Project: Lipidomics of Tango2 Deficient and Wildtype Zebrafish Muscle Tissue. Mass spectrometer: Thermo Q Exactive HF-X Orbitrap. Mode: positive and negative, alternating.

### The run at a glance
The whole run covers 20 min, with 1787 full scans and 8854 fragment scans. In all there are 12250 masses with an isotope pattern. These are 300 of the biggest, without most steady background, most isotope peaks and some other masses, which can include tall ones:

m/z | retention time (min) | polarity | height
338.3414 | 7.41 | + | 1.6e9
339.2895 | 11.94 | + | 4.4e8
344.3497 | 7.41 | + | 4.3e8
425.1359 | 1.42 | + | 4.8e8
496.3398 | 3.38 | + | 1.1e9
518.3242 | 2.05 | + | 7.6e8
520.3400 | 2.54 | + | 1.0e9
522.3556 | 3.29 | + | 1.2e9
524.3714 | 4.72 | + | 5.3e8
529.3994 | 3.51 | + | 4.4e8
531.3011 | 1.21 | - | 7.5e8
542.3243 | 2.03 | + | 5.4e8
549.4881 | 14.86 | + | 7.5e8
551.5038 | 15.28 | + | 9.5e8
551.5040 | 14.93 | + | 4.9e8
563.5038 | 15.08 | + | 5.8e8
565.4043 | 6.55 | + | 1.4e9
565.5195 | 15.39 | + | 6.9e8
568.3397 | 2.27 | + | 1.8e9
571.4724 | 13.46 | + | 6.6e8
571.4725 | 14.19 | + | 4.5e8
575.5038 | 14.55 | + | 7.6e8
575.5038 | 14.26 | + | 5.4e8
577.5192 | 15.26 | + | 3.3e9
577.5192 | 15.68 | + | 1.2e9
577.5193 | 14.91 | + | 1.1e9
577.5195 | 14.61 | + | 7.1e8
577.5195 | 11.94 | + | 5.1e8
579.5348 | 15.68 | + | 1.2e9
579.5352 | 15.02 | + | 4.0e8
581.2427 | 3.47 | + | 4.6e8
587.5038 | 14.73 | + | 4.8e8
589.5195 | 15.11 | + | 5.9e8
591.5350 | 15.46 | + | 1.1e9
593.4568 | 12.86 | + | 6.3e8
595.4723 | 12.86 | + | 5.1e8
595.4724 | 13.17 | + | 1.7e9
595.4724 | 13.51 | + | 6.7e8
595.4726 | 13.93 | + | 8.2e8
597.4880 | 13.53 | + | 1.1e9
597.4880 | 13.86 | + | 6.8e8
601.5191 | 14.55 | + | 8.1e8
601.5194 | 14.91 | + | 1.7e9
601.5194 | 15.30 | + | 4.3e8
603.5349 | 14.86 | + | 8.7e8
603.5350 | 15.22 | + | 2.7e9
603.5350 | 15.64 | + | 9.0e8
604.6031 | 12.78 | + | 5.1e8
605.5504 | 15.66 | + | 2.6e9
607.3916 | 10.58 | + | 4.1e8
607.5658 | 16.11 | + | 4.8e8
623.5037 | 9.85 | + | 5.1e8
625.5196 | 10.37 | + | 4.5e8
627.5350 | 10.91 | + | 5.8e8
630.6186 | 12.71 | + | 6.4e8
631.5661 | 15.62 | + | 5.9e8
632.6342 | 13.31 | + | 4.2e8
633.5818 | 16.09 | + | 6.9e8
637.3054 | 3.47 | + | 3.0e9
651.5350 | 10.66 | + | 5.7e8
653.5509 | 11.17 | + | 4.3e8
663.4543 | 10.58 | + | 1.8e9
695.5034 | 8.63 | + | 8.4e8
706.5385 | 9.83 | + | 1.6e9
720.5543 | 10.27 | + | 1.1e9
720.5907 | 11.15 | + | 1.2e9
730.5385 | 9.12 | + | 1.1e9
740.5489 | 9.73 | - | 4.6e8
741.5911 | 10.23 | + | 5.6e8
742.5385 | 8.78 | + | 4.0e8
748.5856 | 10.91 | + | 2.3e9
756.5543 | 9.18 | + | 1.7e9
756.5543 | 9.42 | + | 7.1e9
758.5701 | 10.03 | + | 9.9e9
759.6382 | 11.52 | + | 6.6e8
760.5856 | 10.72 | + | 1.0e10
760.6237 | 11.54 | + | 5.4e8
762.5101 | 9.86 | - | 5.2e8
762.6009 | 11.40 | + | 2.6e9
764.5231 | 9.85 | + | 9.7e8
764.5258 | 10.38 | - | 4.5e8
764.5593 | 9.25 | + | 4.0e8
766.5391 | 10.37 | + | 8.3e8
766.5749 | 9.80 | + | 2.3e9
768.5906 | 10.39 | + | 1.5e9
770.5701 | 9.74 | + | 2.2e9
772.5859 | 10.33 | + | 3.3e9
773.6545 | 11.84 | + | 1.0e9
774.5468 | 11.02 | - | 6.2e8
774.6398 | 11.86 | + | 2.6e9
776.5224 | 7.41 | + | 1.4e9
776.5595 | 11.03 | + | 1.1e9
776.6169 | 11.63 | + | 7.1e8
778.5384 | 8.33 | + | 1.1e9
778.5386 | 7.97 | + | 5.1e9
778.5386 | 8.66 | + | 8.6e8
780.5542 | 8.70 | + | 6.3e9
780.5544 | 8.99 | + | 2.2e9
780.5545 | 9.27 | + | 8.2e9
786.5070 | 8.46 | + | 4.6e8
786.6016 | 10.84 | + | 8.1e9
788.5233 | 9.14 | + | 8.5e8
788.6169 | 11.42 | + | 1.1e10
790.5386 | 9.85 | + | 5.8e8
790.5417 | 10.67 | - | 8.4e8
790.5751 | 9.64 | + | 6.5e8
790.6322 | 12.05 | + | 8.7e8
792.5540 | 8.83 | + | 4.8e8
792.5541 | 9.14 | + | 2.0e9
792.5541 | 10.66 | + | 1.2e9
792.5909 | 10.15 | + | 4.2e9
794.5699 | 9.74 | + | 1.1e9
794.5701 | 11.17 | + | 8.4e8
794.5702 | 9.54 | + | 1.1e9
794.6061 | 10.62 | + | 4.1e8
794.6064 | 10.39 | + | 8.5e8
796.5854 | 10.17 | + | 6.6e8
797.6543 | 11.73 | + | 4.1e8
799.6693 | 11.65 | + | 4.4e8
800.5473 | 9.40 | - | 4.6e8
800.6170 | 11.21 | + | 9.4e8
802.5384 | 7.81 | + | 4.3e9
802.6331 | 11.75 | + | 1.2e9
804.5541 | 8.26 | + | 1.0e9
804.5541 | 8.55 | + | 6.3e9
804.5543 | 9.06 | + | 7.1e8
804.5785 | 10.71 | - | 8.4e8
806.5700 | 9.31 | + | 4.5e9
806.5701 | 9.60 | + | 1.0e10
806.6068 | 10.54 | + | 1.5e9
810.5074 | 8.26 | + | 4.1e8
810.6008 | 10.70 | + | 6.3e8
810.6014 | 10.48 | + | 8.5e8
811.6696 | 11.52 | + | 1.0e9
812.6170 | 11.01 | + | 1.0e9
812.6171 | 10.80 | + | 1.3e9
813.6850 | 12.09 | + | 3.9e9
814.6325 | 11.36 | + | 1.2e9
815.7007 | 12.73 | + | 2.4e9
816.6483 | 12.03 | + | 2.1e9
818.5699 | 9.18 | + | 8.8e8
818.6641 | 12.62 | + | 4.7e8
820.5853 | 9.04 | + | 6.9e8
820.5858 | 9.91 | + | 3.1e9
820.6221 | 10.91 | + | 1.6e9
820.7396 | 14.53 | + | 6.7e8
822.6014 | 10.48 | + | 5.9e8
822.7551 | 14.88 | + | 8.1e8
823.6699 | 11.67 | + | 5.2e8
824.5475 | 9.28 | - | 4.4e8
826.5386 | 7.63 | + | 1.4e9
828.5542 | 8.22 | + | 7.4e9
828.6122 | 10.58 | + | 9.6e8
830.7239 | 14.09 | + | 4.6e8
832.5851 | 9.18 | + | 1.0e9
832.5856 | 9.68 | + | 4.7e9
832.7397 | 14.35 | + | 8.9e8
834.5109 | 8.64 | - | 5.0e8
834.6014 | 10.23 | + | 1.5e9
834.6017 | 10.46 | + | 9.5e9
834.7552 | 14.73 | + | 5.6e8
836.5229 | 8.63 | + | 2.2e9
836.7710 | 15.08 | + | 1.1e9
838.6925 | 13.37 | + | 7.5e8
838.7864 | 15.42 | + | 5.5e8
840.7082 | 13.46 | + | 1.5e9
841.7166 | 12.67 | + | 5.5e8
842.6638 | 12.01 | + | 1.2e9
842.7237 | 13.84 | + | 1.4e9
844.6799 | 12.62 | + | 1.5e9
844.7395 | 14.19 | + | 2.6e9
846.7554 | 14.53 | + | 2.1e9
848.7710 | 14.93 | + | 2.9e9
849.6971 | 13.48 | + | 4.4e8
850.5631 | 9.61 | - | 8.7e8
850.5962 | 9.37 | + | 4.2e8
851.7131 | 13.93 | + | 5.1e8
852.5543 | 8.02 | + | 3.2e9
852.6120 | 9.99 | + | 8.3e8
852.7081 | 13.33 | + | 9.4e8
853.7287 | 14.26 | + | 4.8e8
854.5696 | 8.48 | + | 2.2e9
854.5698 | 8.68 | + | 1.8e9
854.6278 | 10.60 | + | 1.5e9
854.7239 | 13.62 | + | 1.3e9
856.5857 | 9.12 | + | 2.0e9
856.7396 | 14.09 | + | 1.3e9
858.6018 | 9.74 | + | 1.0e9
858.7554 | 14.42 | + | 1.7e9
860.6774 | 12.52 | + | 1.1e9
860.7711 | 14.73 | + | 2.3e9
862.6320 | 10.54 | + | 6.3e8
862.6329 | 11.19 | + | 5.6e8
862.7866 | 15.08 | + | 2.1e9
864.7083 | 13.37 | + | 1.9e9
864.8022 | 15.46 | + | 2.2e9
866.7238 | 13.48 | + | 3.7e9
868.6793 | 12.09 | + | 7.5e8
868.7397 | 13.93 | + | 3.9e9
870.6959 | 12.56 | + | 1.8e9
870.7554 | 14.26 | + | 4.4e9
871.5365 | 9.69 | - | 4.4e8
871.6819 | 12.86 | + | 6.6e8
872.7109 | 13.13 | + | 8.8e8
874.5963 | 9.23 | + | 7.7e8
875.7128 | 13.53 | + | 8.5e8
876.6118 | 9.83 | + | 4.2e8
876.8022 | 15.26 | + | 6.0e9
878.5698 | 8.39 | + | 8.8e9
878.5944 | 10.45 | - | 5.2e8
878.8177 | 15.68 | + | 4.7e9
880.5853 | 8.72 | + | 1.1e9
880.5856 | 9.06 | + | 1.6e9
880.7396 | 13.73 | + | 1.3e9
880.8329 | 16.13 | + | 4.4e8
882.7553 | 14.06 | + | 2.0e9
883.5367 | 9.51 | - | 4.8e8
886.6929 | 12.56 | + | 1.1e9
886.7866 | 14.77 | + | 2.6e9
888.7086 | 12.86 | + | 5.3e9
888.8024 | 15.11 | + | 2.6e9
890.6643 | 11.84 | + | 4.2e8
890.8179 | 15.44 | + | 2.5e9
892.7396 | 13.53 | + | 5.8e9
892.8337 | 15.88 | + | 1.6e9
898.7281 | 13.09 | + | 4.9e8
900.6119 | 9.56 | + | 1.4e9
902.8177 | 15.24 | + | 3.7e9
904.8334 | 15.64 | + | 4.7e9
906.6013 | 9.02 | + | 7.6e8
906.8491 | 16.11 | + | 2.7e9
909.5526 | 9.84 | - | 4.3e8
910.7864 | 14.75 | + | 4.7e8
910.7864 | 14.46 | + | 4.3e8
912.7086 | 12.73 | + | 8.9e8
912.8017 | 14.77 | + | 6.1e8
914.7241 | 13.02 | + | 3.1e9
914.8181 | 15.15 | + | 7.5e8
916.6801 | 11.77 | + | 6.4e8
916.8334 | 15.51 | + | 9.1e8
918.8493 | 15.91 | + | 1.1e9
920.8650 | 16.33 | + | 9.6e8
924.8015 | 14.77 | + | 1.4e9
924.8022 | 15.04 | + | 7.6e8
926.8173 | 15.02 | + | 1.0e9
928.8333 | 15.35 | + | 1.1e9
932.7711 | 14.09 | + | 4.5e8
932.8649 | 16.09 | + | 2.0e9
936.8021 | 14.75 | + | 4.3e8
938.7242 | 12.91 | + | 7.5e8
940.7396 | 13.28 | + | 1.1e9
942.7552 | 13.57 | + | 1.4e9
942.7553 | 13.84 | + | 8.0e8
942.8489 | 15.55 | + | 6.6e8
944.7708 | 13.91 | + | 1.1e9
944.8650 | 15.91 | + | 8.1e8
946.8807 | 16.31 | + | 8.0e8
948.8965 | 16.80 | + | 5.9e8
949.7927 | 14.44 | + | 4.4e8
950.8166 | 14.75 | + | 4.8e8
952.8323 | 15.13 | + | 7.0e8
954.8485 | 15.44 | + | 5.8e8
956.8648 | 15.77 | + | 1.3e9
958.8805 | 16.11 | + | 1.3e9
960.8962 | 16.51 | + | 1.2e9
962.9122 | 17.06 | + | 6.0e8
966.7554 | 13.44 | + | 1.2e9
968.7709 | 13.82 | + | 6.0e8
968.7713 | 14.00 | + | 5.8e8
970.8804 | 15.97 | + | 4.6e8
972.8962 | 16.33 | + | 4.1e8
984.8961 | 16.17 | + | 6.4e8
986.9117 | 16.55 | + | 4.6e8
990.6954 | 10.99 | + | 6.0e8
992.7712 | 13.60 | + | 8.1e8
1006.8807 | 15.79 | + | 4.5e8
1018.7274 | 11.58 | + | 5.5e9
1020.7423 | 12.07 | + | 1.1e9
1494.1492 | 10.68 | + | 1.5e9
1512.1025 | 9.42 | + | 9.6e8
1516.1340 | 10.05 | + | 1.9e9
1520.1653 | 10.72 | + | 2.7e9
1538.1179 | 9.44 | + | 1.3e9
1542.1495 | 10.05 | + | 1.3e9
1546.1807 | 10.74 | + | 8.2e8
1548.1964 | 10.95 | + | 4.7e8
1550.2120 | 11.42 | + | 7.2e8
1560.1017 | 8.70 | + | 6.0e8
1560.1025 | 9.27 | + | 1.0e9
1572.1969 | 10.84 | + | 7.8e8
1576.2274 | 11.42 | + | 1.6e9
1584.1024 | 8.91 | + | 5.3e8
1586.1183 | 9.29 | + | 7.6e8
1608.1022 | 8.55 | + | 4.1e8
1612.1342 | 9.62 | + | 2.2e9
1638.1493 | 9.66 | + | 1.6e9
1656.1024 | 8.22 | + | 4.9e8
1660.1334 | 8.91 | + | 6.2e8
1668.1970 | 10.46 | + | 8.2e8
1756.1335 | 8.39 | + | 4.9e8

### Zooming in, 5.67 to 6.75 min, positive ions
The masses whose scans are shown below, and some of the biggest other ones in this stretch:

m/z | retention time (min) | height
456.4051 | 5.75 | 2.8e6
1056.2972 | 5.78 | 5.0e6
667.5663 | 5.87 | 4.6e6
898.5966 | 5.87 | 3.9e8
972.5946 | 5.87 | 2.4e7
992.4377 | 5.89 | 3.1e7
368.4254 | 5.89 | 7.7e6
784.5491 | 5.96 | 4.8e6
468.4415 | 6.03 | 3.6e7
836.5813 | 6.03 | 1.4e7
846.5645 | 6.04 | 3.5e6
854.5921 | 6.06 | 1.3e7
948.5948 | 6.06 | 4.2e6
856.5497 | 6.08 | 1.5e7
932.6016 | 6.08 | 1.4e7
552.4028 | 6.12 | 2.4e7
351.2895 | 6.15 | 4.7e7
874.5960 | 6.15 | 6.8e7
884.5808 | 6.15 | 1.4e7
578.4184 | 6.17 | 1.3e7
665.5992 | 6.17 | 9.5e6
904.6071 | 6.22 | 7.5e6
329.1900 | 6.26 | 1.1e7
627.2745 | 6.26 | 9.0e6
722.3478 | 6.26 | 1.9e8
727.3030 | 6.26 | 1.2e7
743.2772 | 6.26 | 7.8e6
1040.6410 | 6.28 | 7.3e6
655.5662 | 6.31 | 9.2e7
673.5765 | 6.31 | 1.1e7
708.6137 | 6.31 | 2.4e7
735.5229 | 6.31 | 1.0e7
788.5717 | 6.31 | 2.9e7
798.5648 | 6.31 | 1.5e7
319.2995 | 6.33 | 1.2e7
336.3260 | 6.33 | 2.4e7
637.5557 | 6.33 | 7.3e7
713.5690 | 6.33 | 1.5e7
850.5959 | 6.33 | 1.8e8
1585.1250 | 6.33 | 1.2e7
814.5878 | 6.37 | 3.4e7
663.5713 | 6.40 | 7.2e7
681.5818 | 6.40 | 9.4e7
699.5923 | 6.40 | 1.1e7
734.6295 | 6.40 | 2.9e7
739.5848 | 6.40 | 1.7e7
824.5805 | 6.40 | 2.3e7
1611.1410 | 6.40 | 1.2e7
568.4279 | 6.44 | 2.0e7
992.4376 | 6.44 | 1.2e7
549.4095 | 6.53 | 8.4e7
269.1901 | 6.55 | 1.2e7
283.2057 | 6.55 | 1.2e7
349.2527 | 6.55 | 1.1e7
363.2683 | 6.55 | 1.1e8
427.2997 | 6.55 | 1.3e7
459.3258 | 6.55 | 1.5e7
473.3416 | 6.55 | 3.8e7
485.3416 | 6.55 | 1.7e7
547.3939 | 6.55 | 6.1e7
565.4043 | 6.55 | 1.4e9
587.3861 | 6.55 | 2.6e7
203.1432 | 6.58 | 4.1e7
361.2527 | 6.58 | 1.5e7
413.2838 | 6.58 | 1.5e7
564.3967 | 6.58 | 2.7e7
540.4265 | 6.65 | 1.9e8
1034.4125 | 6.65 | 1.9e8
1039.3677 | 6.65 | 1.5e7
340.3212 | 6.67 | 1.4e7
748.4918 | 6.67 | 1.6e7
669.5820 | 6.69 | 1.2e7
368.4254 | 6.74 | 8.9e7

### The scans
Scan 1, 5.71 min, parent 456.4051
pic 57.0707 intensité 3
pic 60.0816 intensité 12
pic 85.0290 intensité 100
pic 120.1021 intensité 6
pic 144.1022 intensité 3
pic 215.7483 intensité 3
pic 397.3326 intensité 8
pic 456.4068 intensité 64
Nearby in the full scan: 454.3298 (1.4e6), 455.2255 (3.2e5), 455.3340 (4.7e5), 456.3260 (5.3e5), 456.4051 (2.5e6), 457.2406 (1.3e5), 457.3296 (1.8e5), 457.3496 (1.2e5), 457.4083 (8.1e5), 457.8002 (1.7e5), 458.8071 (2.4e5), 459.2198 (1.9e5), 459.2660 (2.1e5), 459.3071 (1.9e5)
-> CAR 20:0, C27H53NO4, [M+H]+; acylcarnitine by its class-specific fragments.
Peaks:
456.4068 = precursor
397.3326 = C24H45O4+
120.1021 = C5H14NO2+
85.0290 = C4H5O2+
60.0816 = C3H10N+

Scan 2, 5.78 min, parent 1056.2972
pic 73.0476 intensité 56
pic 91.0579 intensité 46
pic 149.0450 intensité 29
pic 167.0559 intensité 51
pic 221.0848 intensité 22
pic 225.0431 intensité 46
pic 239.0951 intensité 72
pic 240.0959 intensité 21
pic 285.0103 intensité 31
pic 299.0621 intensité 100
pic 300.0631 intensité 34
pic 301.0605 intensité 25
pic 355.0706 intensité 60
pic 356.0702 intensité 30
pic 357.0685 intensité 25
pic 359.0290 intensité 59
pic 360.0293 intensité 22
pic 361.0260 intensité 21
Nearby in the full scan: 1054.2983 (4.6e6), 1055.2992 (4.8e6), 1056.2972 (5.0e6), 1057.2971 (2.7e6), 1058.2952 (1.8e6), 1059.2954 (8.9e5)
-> Small ions: 149.0450 C5H9O5+.

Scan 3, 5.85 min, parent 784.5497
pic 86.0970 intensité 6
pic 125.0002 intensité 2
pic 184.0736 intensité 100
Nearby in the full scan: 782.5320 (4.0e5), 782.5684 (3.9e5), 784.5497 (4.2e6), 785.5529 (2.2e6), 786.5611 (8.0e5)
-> Ion formula probably C43H79NO9P+.
Peaks:
184.0736 = C5H15NO4P+
86.0970 = C5H12N+

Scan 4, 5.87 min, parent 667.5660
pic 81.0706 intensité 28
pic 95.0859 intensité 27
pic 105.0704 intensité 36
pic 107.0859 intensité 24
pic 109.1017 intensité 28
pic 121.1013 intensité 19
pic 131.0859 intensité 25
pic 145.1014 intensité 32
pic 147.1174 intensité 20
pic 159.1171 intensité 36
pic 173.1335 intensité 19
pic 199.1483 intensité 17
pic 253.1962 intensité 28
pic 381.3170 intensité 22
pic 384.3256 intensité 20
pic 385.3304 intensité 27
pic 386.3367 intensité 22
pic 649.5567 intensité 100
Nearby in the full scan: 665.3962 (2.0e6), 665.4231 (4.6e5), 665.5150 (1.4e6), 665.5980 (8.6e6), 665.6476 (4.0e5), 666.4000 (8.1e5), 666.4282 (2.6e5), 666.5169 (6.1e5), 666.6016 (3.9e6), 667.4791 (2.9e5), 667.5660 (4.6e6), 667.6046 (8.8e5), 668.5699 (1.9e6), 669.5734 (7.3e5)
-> Ion C44H75O4+; neutral C44H74O4, RDBE 8; structure open.
Peaks:
649.5567 = C44H73O3+
381.3170 = C27H41O+
253.1962 = C19H25+
199.1483 = C15H19+
173.1335 = C13H17+
159.1171 = C12H15+
147.1174 = C11H15+
145.1014 = C11H13+
131.0859 = C10H11+
121.1013 = C9H13+
109.1017 = C8H13+
107.0859 = C8H11+
105.0704 = C8H9+
95.0859 = C7H11+
81.0706 = C6H9+

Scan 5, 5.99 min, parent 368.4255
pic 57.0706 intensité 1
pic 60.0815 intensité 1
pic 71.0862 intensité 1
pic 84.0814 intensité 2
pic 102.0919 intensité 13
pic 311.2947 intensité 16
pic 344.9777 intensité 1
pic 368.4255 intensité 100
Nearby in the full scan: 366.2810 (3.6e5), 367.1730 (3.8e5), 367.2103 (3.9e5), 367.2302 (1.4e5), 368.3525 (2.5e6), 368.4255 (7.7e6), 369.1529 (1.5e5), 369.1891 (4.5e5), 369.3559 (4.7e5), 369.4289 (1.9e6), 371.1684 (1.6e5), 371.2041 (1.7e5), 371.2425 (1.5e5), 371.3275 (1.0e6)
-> Ion formula probably C25H54N+. This scan alone may not settle the call.

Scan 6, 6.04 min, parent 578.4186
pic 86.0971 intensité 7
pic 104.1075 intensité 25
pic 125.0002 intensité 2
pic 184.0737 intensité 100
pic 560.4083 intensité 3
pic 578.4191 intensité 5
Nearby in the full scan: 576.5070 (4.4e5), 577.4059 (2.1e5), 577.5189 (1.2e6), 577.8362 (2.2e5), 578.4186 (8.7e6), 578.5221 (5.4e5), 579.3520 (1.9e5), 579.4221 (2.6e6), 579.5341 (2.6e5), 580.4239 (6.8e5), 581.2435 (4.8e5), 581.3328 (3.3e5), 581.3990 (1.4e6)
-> Level 3: LPC 22:1 | C30H60NO7P | [M+H]+.
Peaks:
578.4191 = precursor
184.0737 = C5H15NO4P+
104.1075 = C5H14NO+
86.0971 = C5H12N+

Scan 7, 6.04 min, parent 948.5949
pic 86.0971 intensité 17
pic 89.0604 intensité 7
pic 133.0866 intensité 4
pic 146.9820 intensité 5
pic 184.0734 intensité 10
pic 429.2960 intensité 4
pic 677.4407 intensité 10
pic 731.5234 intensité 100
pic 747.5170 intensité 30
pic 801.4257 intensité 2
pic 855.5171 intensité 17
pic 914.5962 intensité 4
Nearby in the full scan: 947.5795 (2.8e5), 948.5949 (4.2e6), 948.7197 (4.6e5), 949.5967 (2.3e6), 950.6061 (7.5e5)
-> Small ions: 89.0604 C4H9O2+, 86.0971 C5H12N+.

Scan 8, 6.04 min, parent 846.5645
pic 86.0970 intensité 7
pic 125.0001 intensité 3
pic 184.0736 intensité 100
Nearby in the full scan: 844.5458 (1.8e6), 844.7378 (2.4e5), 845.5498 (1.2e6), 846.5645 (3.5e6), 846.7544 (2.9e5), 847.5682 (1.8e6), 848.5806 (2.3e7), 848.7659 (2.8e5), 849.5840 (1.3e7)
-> Ion formula probably C46H82NNaO9P+. This ion alone may not settle the call.
Peaks:
86.0970 = C5H12N+

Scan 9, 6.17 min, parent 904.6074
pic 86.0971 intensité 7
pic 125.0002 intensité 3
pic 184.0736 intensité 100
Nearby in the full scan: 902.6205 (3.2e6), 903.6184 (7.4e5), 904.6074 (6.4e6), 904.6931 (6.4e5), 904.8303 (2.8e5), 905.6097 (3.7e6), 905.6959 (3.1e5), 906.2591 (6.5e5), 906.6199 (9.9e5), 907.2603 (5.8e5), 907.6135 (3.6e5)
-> Ion formula probably C51H87NO10P+. Class: Glycerophospholipids.
Peaks:
184.0736 = C5H15NO4P+
86.0971 = C5H12N+

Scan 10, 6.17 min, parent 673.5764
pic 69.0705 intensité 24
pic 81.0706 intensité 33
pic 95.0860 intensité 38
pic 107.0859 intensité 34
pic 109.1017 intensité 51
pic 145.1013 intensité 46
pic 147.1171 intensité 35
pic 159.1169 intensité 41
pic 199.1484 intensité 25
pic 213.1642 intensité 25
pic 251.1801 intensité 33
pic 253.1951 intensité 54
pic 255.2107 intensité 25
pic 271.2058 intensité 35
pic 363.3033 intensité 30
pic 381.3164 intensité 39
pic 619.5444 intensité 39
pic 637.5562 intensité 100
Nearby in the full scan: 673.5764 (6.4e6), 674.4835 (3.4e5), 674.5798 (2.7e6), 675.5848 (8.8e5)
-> Ion formula probably C43H77O5+.
Peaks:
637.5562 = C43H73O3+
271.2058 = C19H27O+
251.1801 = C19H23+
213.1642 = C16H21+
199.1484 = C15H19+
159.1169 = C12H15+
147.1171 = C11H15+
145.1013 = C11H13+
109.1017 = C8H13+
107.0859 = C8H11+
95.0860 = C7H11+
81.0706 = C6H9+
69.0705 = C5H9+

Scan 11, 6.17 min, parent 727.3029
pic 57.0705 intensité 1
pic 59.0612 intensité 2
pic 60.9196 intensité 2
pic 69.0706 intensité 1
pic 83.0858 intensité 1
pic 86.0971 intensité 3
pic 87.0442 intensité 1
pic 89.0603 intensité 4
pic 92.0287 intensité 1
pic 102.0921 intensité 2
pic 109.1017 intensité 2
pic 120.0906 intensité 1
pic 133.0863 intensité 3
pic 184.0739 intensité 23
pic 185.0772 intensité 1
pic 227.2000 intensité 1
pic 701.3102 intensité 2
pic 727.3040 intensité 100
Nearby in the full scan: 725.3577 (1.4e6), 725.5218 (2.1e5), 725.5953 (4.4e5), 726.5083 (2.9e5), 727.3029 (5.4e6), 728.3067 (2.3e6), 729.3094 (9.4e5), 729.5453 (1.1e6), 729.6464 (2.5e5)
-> Small ions: 133.0863 C6H13O3+, 109.1017 C8H13+, 102.0921 C5H12NO+, 89.0603 C4H9O2+, 86.0971 C5H12N+, 69.0706 C5H9+, 59.0612 C2H7N2+. Commonly read as 89.0603 (polyethylene glycol unit), though other structures fit.

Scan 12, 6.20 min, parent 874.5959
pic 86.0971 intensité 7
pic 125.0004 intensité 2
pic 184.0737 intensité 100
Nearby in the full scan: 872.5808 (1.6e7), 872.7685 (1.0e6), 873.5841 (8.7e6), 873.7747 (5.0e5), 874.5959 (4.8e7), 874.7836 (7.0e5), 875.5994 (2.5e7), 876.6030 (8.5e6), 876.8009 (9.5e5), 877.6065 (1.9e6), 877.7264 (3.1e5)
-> Probably PC 42:8;O, C50H84NO9P, as [M+H]+.
Peaks:
184.0737 = C5H15NO4P+
86.0971 = C5H12N+

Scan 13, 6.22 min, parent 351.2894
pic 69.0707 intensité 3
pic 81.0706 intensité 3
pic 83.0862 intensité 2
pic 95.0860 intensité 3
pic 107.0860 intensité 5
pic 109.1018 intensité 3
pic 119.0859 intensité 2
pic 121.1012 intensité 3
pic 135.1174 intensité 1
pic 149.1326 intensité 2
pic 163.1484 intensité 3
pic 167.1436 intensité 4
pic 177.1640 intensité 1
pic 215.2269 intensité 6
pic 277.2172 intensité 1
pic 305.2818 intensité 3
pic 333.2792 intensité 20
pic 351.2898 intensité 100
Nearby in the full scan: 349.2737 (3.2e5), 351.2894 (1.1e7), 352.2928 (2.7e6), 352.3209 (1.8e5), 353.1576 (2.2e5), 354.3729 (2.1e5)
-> Tentatively 3,4-Dimethyl-5-pentyl-2-furanundecanoic acid, CCCCCc1oc(CCCCCCCCCCC(=O)O)c(C)c1C or a related isomer (C22H38O3, [M+H]+).
Peaks:
351.2898 = precursor
333.2792 = C22H37O2+
277.2172 = C18H29O2+
177.1640 = C13H21+
167.1436 = C11H19O+
163.1484 = C12H19+
149.1326 = C11H17+
135.1174 = C10H15+
121.1012 = C9H13+
119.0859 = C9H11+
109.1018 = C8H13+
107.0860 = C8H11+
95.0860 = C7H11+
83.0862 = C6H11+
81.0706 = C6H9+
69.0707 = C5H9+

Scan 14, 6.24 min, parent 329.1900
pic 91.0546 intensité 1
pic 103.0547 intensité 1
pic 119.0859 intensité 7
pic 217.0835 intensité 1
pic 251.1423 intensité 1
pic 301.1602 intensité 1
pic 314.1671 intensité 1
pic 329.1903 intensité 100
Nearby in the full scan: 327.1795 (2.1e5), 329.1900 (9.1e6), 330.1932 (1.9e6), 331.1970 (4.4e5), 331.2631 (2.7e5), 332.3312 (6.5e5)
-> The ion is best explained as C24H25O+.
Peaks:
329.1903 = precursor
314.1671 = C23H22O+•
301.1602 = C22H21O+
119.0859 = C9H11+
103.0547 = C8H7+
91.0546 = C7H7+

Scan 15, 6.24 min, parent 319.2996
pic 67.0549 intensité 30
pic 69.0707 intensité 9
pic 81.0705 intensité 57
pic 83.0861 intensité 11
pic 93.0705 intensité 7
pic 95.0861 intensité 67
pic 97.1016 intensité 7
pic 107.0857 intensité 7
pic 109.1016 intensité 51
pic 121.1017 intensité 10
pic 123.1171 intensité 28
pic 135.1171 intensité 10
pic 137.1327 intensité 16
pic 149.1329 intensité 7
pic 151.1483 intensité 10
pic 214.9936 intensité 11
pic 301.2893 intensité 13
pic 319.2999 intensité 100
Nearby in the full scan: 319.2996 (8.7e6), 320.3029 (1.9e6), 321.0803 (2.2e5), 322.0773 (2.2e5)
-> Composition C22H39O+; not identified further.
Peaks:
319.2999 = precursor
301.2893 = C22H37+
151.1483 = C11H19+
149.1329 = C11H17+
137.1327 = C10H17+
135.1171 = C10H15+
123.1171 = C9H15+
121.1017 = C9H13+
109.1016 = C8H13+
107.0857 = C8H11+
97.1016 = C7H13+
95.0861 = C7H11+
93.0705 = C7H9+
83.0861 = C6H11+
81.0705 = C6H9+
69.0707 = C5H9+
67.0549 = C5H7+

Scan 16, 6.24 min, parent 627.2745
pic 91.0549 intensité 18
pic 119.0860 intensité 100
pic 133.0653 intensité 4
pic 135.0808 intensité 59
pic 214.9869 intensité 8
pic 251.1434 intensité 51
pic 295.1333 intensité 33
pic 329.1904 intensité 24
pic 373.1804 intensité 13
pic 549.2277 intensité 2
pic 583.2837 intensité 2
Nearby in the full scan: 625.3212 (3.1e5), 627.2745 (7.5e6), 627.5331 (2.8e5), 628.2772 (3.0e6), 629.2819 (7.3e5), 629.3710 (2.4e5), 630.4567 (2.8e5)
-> Small ions: 135.0808 C9H11O+, 119.0860 C9H11+, 91.0549 C7H7+. Commonly read as 91.0549 (benzyl or tropylium), though other structures fit.

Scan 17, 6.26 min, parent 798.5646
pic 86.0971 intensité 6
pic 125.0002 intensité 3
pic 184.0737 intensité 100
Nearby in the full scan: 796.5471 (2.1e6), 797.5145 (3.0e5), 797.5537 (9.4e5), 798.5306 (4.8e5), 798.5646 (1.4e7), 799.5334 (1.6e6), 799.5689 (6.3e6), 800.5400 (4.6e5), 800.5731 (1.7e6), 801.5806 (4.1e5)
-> Lipid PC 36:4;O (C44H80NO9P, [M+H]+); chains and positions are not fixed.
Peaks:
184.0737 = C5H15NO4P+
86.0971 = C5H12N+

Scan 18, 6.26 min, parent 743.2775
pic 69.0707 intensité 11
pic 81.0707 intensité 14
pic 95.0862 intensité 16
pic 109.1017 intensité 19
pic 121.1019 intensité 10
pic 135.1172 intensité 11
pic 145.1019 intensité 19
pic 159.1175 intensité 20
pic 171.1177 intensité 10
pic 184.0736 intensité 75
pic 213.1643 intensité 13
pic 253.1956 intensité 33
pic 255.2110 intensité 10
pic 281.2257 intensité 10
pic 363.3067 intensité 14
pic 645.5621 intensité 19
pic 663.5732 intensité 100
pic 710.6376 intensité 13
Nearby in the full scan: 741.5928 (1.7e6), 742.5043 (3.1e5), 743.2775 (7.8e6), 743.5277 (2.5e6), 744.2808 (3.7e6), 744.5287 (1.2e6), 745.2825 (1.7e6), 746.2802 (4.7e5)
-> Small ions: 171.1177 C13H15+, 159.1175 C12H15+, 145.1019 C11H13+, 135.1172 C10H15+, 121.1019 C9H13+, 109.1017 C8H13+, 95.0862 C7H11+, 81.0707 C6H9+, 69.0707 C5H9+.

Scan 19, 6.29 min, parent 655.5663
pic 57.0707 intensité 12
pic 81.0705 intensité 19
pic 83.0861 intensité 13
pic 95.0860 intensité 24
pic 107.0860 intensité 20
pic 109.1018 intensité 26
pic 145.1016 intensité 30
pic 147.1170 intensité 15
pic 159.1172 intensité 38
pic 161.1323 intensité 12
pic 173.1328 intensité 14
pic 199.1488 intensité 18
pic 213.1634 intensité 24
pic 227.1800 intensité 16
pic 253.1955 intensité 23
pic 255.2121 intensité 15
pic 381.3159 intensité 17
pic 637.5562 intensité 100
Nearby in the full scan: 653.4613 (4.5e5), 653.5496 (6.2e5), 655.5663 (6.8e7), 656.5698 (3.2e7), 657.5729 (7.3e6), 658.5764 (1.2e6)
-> Comes out with scan 10, and the two masses fit one molecule, C43H76O5, as [M+H]+ there and [M+H-H2O]+ here. That would make the ion C43H75O4+.
Peaks:
637.5562 = C43H73O3+
381.3159 = C27H41O+
255.2121 = C19H27+
253.1955 = C19H25+
227.1800 = C17H23+
199.1488 = C15H19+
173.1328 = C13H17+
161.1323 = C12H17+
159.1172 = C12H15+
147.1170 = C11H15+
145.1016 = C11H13+
109.1018 = C8H13+
107.0860 = C8H11+
95.0860 = C7H11+
83.0861 = C6H11+
81.0705 = C6H9+
57.0707 = C4H9+

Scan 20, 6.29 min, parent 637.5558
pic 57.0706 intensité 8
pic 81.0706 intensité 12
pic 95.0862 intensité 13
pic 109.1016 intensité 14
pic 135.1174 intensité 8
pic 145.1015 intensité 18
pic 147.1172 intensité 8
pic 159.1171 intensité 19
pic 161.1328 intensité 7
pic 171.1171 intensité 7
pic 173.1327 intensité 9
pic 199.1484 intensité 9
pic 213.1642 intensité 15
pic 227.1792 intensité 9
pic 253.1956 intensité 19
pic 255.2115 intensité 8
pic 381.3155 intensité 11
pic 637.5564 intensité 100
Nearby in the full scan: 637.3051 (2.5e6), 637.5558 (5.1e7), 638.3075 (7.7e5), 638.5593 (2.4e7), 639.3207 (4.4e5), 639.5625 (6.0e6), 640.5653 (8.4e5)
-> Elutes with scan 10, and the two masses fit one molecule, C43H76O5, as [M+H]+ there and [M+H-2H2O]+ here. That would make the ion C43H73O3+.
Peaks:
637.5564 = precursor
255.2115 = C19H27+
253.1956 = C19H25+
213.1642 = C16H21+
199.1484 = C15H19+
173.1327 = C13H17+
171.1171 = C13H15+
161.1328 = C12H17+
159.1171 = C12H15+
147.1172 = C11H15+
145.1015 = C11H13+
135.1174 = C10H15+
109.1016 = C8H13+
95.0862 = C7H11+
81.0706 = C6H9+
57.0706 = C4H9+

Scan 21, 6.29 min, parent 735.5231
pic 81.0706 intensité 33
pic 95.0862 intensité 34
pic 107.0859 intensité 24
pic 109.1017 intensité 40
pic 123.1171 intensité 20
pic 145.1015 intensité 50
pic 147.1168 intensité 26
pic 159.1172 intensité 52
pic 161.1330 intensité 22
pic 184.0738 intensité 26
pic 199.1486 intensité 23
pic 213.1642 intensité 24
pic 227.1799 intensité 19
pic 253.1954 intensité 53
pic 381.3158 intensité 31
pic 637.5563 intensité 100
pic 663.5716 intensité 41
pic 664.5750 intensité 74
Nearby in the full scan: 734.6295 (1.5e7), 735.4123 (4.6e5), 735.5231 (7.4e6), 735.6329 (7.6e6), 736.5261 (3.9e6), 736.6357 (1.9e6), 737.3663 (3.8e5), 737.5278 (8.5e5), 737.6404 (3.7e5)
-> Small ions: 161.1330 C12H17+, 159.1172 C12H15+, 145.1015 C11H13+, 123.1171 C9H15+, 109.1017 C8H13+, 107.0859 C8H11+, 95.0862 C7H11+, 81.0706 C6H9+. The spectrum may be mixed.

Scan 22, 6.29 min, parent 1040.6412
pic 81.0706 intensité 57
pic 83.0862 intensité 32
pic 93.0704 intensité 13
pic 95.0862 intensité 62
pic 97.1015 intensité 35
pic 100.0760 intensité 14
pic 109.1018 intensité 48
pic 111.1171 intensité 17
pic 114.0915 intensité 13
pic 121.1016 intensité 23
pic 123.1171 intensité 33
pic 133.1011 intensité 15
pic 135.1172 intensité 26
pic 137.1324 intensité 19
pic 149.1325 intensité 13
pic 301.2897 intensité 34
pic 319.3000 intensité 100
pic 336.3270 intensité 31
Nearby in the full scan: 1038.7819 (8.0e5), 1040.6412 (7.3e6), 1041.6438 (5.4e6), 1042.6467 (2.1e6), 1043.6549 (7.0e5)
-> Small ions: 135.1172 C10H15+, 123.1171 C9H15+, 121.1016 C9H13+, 114.0915 C6H12NO+, 111.1171 C8H15+, 109.1018 C8H13+, 100.0760 C5H10NO+, 97.1015 C7H13+, 95.0862 C7H11+, 93.0704 C7H9+, 83.0862 C6H11+, 81.0706 C6H9+.

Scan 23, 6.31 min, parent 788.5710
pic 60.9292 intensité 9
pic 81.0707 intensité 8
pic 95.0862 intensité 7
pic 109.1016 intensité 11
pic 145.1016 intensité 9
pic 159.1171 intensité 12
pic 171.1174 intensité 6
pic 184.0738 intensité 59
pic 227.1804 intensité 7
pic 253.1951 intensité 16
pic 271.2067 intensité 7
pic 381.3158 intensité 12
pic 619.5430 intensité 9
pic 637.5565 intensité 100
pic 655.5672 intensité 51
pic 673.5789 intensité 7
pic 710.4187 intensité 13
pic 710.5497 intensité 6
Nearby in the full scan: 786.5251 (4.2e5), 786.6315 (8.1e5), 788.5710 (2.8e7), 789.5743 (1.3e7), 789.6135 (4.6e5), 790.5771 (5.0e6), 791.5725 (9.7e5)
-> Small ions: 171.1174 C13H15+, 159.1171 C12H15+, 145.1016 C11H13+, 109.1016 C8H13+, 95.0862 C7H11+, 81.0707 C6H9+.

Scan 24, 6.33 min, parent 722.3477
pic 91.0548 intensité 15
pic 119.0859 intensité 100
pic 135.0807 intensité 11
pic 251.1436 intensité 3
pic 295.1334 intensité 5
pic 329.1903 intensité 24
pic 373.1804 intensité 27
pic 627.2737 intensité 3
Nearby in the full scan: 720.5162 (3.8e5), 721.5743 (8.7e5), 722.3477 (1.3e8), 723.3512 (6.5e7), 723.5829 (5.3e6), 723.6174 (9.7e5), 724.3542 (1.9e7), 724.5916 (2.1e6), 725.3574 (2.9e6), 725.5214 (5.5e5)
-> [M+NH4]+ of C47H44O6; best candidate, uncertain: CC(C)(c1ccccc1)c1ccc(OC(=O)Oc2ccc(C(C)(C)c3ccc(OC(=O)Oc4ccc(C(C)(C)c5ccccc5)cc4)cc3)cc2)cc1.
Ranked candidates for C47H44O6 [M+NH4]+:
CC(C)(c1ccccc1)c1ccc(OC(=O)Oc2ccc(C(C)(C)c3ccc(OC(=O)Oc4ccc(C(C)(C)c5ccccc5)cc4)cc3)cc2)cc1: 0.56
not listed: 0.44
Peaks:
373.1804 = C25H25O3+
329.1903 = C24H25O+
295.1334 = C19H19O3+
135.0807 = C9H11O+
119.0859 = C9H11+
91.0548 = C7H7+

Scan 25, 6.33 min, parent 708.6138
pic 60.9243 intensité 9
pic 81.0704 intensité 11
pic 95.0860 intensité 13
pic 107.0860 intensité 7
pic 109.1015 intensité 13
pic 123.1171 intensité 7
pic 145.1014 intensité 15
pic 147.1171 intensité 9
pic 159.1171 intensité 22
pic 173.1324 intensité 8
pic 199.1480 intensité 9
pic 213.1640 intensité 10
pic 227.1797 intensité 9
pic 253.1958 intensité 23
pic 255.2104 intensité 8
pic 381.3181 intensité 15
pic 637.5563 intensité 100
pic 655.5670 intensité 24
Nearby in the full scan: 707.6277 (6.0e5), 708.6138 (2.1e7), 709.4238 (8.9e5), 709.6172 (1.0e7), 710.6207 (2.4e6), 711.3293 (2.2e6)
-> Likely formula C43H78O6 ([M+NH4]+, ion C43H82NO6+). Class: Steroids and steroid derivatives.
Peaks:
655.5670 = C43H75O4+
637.5563 = C43H73O3+
381.3181 = C27H41O+
253.1958 = C19H25+
227.1797 = C17H23+
213.1640 = C16H21+
173.1324 = C13H17+
159.1171 = C12H15+
147.1171 = C11H15+
145.1014 = C11H13+
123.1171 = C9H15+
109.1015 = C8H13+
107.0860 = C8H11+
95.0860 = C7H11+
81.0704 = C6H9+

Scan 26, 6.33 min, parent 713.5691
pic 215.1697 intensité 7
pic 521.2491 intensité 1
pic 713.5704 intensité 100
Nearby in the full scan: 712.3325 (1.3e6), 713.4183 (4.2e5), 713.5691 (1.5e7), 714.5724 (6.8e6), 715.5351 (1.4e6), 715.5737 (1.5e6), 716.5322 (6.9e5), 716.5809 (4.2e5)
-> Elutes with scan 25, and the two masses fit one molecule, C43H78O6, as [M+NH4]+ there and [M+Na]+ here. That would make the ion C43H78NaO6+.

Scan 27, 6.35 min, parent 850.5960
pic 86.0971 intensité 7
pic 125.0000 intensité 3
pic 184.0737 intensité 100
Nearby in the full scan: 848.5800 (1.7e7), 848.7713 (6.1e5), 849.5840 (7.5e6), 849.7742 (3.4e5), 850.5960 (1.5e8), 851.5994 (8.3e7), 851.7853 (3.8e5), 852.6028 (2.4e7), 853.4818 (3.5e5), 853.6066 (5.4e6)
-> Likely formula C48H84NO9P ([M+H]+, ion C48H85NO9P+). Class: Glycerophospholipids.
Peaks:
184.0737 = C5H15NO4P+
86.0971 = C5H12N+

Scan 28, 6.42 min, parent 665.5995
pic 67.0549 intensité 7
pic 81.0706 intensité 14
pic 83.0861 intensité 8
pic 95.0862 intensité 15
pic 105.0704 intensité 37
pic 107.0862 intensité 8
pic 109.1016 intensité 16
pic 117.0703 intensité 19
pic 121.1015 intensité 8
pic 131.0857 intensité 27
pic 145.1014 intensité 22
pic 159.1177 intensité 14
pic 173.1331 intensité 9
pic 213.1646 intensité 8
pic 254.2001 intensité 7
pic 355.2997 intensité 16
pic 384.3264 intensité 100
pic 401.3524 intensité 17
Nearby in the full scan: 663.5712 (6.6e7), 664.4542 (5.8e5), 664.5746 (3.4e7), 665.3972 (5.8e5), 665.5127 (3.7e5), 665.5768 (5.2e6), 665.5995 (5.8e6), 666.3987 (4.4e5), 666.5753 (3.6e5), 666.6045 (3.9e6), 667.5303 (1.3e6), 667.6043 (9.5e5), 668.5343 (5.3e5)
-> Ion formula probably C44H77N2O2+. The spectrum may be mixed.
Ranked candidates for C44H76N2O2 [M+H]+:
CCCCCCCCC=CCCCCCCCC(=O)NCc1cccc(CNC(=O)CCCCCCCC=CCCCCCCCC)c1: 0.10
CCCCCCCCC=CCCCCCCCC(=O)NCc1ccc(CNC(=O)CCCCCCCC=CCCCCCCCC)cc1: 0.05
not listed: 0.85
Peaks:
384.3264 = C26H42NO+
213.1646 = C16H21+
173.1331 = C13H17+
159.1177 = C12H15+
145.1014 = C11H13+
131.0857 = C10H11+
121.1015 = C9H13+
117.0703 = C9H9+
109.1016 = C8H13+
107.0862 = C8H11+
105.0704 = C8H9+
95.0862 = C7H11+
83.0861 = C6H11+
81.0706 = C6H9+
67.0549 = C5H7+

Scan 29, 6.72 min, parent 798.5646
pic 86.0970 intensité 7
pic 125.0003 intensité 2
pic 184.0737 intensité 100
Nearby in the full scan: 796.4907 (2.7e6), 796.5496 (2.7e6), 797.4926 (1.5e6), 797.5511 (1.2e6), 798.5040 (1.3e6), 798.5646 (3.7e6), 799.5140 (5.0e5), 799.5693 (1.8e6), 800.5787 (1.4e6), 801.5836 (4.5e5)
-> Lipid PC 36:4;O (C44H80NO9P, [M+H]+); chains and positions are not fixed.
Peaks:
184.0737 = C5H15NO4P+
86.0970 = C5H12N+

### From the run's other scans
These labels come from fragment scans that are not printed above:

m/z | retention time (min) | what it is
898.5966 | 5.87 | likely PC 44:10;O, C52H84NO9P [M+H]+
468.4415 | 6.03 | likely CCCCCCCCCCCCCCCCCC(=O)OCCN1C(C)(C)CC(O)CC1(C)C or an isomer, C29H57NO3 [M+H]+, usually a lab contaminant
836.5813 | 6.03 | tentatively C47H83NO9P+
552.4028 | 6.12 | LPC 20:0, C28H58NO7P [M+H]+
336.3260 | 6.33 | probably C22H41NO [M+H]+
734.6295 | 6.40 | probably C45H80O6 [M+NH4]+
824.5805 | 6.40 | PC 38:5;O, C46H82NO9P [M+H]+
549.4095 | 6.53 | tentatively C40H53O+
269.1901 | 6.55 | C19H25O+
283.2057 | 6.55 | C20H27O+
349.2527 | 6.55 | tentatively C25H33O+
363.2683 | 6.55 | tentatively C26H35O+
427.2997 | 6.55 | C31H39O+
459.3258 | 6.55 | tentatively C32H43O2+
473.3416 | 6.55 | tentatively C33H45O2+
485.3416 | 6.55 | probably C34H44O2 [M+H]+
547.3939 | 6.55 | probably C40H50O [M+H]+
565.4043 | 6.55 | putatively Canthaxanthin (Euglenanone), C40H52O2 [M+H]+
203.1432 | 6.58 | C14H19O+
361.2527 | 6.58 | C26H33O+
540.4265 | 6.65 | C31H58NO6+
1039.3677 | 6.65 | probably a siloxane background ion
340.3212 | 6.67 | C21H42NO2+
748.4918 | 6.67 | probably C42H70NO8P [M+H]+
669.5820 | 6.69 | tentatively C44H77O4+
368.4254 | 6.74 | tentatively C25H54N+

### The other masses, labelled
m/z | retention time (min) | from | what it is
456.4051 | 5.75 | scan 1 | CAR 20:0, C27H53NO4 [M+H]+
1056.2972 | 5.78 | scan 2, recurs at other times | no label (perhaps background, or a peak's tail)
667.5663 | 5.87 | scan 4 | C44H75O4+
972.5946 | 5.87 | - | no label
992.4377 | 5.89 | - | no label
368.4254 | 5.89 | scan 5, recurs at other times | tentatively C25H54N+ (perhaps background, or a peak's tail)
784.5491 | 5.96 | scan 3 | tentatively C43H79NO9P+
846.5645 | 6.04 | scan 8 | tentatively C46H82NNaO9P+
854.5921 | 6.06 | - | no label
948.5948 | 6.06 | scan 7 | no label
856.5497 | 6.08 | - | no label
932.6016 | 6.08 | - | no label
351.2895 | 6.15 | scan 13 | tentatively 3,4-Dimethyl-5-pentyl-2-furanundecanoic acid or an isomer, C22H38O3 [M+H]+
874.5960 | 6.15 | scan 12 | likely PC 42:8;O, C50H84NO9P [M+H]+
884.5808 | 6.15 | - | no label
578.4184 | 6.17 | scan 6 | LPC 22:1, C30H60NO7P [M+H]+
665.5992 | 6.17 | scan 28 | tentatively C44H77N2O2+ (the spectrum may be mixed)
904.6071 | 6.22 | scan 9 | tentatively C51H87NO10P+
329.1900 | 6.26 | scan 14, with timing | C24H25O+, probably an in-source fragment of the molecule that gives 722.3478 (C47H44O6)
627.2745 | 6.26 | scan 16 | no label
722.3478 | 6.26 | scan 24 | tentatively CC(C)(c1ccccc1)c1ccc(OC(=O)Oc2ccc(C(C)(C)c3ccc(OC(=O)Oc4ccc(C(C)(C)c5ccccc5)cc4)cc3)cc2)cc1, C47H44O6 [M+NH4]+
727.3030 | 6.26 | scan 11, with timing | probably [M+Na]+ of the molecule that gives 722.3478 (C47H44O6)
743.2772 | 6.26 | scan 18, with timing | probably [M+K]+ of the molecule that gives 722.3478 (C47H44O6)
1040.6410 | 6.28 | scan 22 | no label
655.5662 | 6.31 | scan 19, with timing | probably [M+H-2H2O]+ of the molecule that gives 708.6137 (C43H78O6)
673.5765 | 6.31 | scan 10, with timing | probably [M+H-H2O]+ of the molecule that gives 708.6137 (C43H78O6)
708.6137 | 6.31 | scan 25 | probably C43H78O6 [M+NH4]+
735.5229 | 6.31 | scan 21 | no label
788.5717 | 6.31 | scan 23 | no label
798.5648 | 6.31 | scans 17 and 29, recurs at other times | PC 36:4;O, C44H80NO9P [M+H]+ (perhaps background, or a peak's tail)
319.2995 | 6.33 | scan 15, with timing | probably [M+H-NH3]+ of the molecule that gives 336.3260 (C22H41NO)
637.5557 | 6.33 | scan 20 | tentatively C43H73O3+
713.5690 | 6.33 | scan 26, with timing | probably [M+Na]+ of the molecule that gives 708.6137 (C43H78O6)
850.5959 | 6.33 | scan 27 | probably C48H84NO9P [M+H]+
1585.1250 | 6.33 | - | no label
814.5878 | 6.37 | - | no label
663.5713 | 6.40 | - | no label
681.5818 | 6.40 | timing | probably [M+H-2H2O]+ of the molecule that gives 734.6295 (C45H80O6)
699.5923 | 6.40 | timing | probably [M+H-H2O]+ of the molecule that gives 734.6295 (C45H80O6)
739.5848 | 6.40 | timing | probably [M+Na]+ of the molecule that gives 734.6295 (C45H80O6)
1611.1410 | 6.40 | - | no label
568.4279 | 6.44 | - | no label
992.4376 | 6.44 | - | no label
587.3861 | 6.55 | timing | probably [M+Na]+ of the molecule that gives 565.4043 (putatively Canthaxanthin (Euglenanone))
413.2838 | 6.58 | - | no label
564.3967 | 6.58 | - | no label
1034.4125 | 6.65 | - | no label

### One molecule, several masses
- At 6.26 min, 4 masses probably come from one molecule, tentatively CC(C)(c1ccccc1)c1ccc(OC(=O)Oc2ccc(C(C)(C)c3ccc(OC(=O)Oc4ccc(C(C)(C)c5ccccc5)cc4)cc3)cc2)cc1 (C47H44O6): 722.3478 [M+NH4]+, 727.3030 [M+Na]+, 743.2772 [M+K]+ and 329.1900 fragment.
- At 6.31 min, 4 masses probably come from one molecule, C43H78O6: 708.6137 [M+NH4]+, 713.5690 [M+Na]+, 673.5765 [M+H-H2O]+ and 655.5662 [M+H-2H2O]+.
- At 6.33 min, 2 masses probably come from one molecule, C22H41NO: 336.3260 [M+H]+ and 319.2995 [M+H-NH3]+.
- At 6.40 min, 4 masses probably come from one molecule, C45H80O6: 734.6295 [M+NH4]+, 739.5848 [M+Na]+, 699.5923 [M+H-H2O]+ and 681.5818 [M+H-2H2O]+.
- At 6.55 min, 2 masses probably come from one molecule, putatively Canthaxanthin (Euglenanone) (C40H52O2): 565.4043 [M+H]+ and 587.3861 [M+Na]+.